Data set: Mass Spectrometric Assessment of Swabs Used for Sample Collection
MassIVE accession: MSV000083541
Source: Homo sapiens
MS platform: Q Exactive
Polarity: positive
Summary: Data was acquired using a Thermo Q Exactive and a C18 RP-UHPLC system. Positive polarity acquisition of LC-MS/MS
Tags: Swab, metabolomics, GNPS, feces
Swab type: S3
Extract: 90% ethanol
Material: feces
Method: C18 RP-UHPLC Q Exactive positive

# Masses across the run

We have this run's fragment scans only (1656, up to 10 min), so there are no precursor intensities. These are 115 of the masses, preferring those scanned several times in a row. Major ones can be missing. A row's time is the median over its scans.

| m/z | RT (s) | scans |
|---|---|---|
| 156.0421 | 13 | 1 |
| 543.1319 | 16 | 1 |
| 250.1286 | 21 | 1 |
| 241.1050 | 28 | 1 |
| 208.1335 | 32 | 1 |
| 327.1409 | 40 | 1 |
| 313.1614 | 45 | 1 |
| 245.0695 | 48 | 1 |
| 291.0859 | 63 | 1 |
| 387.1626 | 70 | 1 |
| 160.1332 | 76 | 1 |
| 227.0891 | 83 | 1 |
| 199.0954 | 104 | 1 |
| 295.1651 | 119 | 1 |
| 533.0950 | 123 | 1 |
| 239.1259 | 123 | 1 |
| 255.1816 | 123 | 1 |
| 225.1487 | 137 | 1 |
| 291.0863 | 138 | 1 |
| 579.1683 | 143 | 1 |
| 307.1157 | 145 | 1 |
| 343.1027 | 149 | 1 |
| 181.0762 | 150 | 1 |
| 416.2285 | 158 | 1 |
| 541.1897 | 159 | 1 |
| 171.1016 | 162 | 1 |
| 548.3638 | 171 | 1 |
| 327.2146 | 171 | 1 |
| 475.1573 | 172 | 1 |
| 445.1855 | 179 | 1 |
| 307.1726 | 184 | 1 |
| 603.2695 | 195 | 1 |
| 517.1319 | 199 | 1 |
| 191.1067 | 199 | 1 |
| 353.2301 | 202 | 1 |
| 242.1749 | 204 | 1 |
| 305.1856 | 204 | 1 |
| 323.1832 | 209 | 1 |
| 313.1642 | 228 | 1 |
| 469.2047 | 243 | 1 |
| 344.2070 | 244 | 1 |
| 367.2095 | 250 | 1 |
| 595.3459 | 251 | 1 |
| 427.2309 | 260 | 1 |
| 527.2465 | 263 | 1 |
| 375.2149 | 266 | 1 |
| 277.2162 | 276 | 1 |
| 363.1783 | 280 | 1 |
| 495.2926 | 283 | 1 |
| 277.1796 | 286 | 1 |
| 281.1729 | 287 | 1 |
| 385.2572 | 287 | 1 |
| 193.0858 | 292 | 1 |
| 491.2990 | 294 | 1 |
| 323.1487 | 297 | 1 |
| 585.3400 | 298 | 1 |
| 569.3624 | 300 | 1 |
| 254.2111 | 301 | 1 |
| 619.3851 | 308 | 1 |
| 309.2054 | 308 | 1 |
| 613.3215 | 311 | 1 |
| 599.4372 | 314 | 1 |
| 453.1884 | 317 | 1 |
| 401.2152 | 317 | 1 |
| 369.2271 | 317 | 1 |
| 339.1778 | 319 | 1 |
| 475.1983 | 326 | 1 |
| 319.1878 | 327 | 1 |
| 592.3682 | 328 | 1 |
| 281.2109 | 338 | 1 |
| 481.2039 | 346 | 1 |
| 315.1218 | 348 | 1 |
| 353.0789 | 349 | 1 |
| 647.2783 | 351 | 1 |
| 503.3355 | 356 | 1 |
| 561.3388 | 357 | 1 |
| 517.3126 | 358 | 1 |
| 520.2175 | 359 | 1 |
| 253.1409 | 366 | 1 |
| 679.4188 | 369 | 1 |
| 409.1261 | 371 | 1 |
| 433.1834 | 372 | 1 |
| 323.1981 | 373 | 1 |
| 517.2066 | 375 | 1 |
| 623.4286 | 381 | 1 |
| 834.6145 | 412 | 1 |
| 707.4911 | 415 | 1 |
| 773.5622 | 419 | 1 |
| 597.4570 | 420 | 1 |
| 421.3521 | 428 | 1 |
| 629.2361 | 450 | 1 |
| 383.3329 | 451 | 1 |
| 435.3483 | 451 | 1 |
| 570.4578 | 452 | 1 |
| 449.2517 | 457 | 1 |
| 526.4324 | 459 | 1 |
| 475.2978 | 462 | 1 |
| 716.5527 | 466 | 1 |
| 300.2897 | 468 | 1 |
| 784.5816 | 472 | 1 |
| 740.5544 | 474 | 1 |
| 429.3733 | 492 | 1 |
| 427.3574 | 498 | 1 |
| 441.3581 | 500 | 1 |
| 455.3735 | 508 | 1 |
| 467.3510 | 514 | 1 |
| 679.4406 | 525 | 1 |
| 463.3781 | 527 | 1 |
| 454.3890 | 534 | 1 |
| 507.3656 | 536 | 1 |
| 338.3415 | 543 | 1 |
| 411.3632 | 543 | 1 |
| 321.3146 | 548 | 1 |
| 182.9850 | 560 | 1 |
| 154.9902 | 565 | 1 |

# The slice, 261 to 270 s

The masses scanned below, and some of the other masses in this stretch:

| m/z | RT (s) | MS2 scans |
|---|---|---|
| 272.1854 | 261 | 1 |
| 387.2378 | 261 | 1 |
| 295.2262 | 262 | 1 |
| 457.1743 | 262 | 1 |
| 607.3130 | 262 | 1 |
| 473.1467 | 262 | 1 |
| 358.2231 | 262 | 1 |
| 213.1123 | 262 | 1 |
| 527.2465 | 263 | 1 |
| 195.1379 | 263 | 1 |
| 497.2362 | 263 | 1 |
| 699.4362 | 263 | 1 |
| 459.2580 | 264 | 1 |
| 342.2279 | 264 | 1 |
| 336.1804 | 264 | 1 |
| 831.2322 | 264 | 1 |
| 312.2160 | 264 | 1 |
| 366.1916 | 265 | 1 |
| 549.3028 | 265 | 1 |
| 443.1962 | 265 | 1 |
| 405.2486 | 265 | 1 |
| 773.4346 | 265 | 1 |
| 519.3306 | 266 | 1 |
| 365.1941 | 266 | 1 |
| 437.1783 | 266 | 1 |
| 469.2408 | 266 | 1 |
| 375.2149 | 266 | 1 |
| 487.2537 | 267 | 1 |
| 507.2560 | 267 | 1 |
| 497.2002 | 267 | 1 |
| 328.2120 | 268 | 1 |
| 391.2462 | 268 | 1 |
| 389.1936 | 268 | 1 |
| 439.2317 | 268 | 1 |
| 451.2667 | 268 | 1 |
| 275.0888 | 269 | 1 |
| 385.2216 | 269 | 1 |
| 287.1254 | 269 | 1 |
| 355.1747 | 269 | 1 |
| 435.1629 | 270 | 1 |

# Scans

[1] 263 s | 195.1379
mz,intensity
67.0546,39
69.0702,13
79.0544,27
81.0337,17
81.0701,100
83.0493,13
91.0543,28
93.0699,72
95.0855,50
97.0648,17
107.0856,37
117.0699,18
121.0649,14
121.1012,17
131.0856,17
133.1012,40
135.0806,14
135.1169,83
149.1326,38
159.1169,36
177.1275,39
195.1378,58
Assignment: The ion is C12H19O2+. Estimated probability 1.00.

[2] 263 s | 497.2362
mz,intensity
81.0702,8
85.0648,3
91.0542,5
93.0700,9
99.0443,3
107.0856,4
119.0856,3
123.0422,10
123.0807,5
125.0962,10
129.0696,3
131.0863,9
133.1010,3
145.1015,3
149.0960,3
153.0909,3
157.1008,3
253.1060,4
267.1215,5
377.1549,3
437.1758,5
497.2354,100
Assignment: Low-mass fragments fit 131.0863 C10H11+, 125.0962 C8H13O+, 123.0807 C8H11O+, 93.0700 C7H9+, 81.0702 C6H9+.

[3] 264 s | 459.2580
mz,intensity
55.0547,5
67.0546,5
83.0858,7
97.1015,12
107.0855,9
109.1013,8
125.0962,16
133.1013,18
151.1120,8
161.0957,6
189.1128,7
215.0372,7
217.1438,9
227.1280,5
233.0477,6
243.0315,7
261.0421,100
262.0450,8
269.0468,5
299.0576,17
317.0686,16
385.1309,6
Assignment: Tentative composition C23H39O9+. A better scan would help confirm this. Some main peaks are unassigned, so the spectrum may be mixed.

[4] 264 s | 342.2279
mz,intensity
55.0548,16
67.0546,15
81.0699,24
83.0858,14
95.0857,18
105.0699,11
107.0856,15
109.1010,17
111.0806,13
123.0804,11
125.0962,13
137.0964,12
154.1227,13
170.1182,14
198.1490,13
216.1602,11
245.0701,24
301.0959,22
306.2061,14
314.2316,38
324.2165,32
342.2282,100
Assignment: The ion is C18H32NO5+. Estimated probability 0.93.

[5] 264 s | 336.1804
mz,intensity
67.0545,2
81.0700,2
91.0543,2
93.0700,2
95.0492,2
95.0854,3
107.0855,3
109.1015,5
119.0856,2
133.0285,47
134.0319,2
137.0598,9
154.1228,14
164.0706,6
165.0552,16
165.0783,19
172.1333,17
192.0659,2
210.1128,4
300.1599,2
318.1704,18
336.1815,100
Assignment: C18H26NO5+; most likely C18H25NO5 as [M+H]+. No structure assigned. Estimated probability 0.79.

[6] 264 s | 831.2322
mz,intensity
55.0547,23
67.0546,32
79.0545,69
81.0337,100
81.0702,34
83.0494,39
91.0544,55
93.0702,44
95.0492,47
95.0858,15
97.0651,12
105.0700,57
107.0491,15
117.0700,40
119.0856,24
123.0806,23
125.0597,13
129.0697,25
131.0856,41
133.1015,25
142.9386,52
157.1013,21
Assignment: Low-mass fragments fit 105.0700 C8H9+, 95.0492 C6H7O+, 91.0544 C7H7+, 81.0337 C5H5O+, 79.0545 C6H7+. Often a marker: 91.0544 (benzyl or tropylium); isomers are possible.

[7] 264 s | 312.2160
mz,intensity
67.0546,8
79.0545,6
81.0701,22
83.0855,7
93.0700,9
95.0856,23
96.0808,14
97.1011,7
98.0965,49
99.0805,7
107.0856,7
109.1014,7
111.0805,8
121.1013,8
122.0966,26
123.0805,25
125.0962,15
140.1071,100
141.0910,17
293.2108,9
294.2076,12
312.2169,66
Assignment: The ion is C17H30NO4+. Estimated probability 0.99.

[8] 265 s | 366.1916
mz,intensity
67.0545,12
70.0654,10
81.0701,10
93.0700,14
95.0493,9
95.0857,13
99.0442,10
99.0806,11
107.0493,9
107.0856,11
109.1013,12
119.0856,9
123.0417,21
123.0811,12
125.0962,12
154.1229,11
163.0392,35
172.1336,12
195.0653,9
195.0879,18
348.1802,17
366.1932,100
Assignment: Low-mass fragments fit 125.0962 C8H13O+, 123.0811 C8H11O+, 95.0857 C7H11+, 93.0700 C7H9+, 67.0545 C5H7+.

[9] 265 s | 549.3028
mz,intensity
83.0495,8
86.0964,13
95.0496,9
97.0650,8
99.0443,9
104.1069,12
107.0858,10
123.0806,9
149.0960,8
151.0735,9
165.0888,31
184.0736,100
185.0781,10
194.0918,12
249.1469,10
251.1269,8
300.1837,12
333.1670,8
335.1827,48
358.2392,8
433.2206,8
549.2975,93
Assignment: Low-mass fragments fit 107.0858 C8H11+, 104.1069 C5H14NO+, 99.0443 C5H7O2+, 95.0496 C6H7O+, 86.0964 C5H12N+.

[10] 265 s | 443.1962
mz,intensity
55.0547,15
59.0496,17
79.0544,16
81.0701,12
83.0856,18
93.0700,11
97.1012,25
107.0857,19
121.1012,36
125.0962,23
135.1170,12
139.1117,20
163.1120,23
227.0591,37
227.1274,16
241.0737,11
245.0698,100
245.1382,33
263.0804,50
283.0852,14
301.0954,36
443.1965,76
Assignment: Low-mass fragments fit 163.1120 C11H15O+, 125.0962 C8H13O+, 107.0857 C8H11+, 97.1012 C7H13+, 83.0856 C6H11+. Formula candidates: C18H37O8P2+, score 0.13.

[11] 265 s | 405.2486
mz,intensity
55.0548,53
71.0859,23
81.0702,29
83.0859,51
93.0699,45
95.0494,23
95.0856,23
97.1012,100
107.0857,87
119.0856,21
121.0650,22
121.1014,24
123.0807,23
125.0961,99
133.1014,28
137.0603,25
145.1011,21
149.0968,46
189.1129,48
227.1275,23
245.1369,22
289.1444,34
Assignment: Tentative composition C20H37O8+.

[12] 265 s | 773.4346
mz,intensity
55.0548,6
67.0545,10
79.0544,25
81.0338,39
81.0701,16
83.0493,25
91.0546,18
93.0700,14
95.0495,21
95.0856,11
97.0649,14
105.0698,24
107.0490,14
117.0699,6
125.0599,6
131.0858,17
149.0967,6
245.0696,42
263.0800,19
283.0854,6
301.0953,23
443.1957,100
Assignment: Low-mass fragments fit 105.0698 C8H9+, 95.0495 C6H7O+, 83.0493 C5H7O+, 81.0338 C5H5O+, 79.0544 C6H7+.

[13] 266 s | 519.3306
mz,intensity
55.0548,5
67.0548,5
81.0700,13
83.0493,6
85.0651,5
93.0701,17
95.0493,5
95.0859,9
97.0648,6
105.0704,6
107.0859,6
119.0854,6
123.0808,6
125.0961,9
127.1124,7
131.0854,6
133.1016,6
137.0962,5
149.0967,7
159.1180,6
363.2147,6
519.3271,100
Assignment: Low-mass fragments fit 149.0967 C10H13O+, 125.0961 C8H13O+, 95.0859 C7H11+, 93.0701 C7H9+, 81.0700 C6H9+. Formula candidates: C30H47O7+, score 0.74.

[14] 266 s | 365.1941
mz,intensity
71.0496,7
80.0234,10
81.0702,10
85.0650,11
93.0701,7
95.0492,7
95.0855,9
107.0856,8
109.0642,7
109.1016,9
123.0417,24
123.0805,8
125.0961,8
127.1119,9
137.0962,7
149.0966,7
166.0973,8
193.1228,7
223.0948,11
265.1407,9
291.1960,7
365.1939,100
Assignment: Tentative composition C18H30NaO6+. A better scan would help confirm this. Estimated probability 0.79.

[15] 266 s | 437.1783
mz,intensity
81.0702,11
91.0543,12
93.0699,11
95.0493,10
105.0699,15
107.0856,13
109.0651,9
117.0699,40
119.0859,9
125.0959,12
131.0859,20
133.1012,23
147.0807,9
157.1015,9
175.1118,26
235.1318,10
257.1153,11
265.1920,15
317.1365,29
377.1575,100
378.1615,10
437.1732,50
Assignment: C20H30NaO9+; most likely C20H30O9 as [M+Na]+. No structure assigned. Estimated probability 0.96.

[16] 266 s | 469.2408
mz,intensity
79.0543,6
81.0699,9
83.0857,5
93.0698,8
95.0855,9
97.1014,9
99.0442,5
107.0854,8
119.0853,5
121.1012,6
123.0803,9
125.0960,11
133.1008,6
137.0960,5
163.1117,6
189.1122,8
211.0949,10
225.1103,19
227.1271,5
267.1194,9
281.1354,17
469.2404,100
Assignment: Tentative composition C22H38NaO9+.

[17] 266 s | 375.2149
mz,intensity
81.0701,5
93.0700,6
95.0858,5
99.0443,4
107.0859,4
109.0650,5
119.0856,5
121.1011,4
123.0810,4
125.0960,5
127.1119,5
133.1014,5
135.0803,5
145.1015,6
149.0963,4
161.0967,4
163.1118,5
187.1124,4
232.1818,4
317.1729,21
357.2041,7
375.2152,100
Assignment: Losses from the precursor: H2O to 357.2041. Tentative composition C20H32NaO5+. Estimated probability 0.86.
Candidates for C20H32O5 [M+Na]+, with the chance of each:
  Thromboxane A2, CCCCCC(O)C=CC1OC2CC(O2)C1CC=CCCCC(=O)O 0.33
  Sterebin B, CC(=O)C=CC1C(C)(O)C(O)C(OC(C)=O)C2C(C)(C)CCCC21C 0.05
  something else 0.62

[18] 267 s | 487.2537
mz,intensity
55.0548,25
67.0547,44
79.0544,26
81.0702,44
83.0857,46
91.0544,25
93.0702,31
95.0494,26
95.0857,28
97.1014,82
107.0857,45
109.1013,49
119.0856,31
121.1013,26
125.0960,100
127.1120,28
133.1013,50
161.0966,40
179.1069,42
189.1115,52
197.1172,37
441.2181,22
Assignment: Low-mass fragments fit 133.1013 C10H13+, 109.1013 C8H13+, 107.0857 C8H11+, 97.1014 C7H13+, 83.0857 C6H11+.

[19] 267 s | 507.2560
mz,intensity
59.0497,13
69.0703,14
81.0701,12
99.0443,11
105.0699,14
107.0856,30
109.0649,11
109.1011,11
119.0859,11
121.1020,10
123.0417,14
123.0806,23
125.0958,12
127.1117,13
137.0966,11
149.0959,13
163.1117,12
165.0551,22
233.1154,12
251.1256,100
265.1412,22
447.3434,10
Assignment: Low-mass fragments fit 123.0806 C8H11O+, 107.0856 C8H11+, 105.0699 C8H9+, 69.0703 C5H9+, 59.0497 C3H7O+. Formula candidates: C25H40NaO9+, score 0.23.

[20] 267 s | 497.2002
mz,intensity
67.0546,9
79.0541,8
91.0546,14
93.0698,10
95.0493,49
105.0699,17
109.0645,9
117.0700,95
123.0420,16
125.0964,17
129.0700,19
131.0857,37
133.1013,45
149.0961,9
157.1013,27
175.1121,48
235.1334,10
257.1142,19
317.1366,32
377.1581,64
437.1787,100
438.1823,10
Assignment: Losses from the precursor: C2H4O2 to 437.1787, C6H12O6 to 317.1366. Low-mass fragments fit 157.1013 C12H13+, 133.1013 C10H13+, 131.0857 C10H11+, 117.0700 C9H9+, 95.0493 C6H7O+. Formula candidates: C22H34NaO11+, score 0.21.

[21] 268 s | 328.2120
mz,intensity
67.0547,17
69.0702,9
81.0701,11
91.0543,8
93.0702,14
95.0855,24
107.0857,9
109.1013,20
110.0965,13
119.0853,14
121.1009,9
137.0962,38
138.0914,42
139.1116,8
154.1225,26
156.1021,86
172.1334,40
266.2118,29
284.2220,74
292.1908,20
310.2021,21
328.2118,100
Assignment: The ion is C17H30NO5+. Estimated probability 0.99.

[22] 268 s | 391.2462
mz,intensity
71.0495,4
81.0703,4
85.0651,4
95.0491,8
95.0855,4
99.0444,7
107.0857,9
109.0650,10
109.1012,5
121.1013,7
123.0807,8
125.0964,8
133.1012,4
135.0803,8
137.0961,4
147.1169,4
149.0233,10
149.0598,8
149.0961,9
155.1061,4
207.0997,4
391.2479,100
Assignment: The ion is C23H35O5+. A better scan would help confirm this. Estimated probability 0.91.

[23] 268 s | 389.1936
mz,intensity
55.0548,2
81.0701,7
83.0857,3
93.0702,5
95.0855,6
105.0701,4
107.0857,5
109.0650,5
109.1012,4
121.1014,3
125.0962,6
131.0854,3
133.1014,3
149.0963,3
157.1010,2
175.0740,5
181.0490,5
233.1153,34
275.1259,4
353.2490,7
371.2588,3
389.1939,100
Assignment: Tentative composition C20H30NaO6+. A better scan would help confirm this. Estimated probability 0.75.

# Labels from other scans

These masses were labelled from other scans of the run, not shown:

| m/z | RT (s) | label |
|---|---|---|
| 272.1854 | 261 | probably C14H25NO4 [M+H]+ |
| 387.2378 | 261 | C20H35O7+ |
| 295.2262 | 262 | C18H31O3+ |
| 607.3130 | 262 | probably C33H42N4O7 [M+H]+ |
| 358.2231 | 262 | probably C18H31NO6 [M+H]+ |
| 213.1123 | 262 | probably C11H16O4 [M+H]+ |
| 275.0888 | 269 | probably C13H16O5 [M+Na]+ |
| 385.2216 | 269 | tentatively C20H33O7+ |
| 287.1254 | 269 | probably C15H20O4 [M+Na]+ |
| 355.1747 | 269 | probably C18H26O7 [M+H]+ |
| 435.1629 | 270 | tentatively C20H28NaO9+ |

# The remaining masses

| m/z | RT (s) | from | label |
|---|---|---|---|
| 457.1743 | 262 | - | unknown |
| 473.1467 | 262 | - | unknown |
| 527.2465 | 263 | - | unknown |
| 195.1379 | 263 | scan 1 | C12H19O2+ |
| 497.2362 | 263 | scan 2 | unknown |
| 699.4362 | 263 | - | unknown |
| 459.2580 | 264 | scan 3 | tentatively C23H39O9+ (the spectrum may be mixed) |
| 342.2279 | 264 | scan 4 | C18H32NO5+ |
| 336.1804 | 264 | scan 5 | probably C18H25NO5 [M+H]+ |
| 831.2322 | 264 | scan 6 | unknown |
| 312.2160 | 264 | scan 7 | C17H30NO4+ |
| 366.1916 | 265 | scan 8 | unknown |
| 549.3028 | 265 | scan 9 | unknown |
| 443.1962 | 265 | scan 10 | unknown |
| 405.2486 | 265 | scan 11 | tentatively C20H37O8+ |
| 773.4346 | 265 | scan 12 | unknown |
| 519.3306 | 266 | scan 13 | unknown |
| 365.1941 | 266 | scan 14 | tentatively C18H30NaO6+ |
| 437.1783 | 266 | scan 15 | probably C20H30O9 [M+Na]+ |
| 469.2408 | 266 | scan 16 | tentatively C22H38NaO9+ |
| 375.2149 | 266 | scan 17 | tentatively C20H32NaO5+ |
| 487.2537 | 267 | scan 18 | unknown |
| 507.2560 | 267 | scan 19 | unknown |
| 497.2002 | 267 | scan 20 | unknown |
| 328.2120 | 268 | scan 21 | C17H30NO5+ |
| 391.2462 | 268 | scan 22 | probably C23H35O5+ |
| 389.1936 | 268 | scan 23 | tentatively C20H30NaO6+ |
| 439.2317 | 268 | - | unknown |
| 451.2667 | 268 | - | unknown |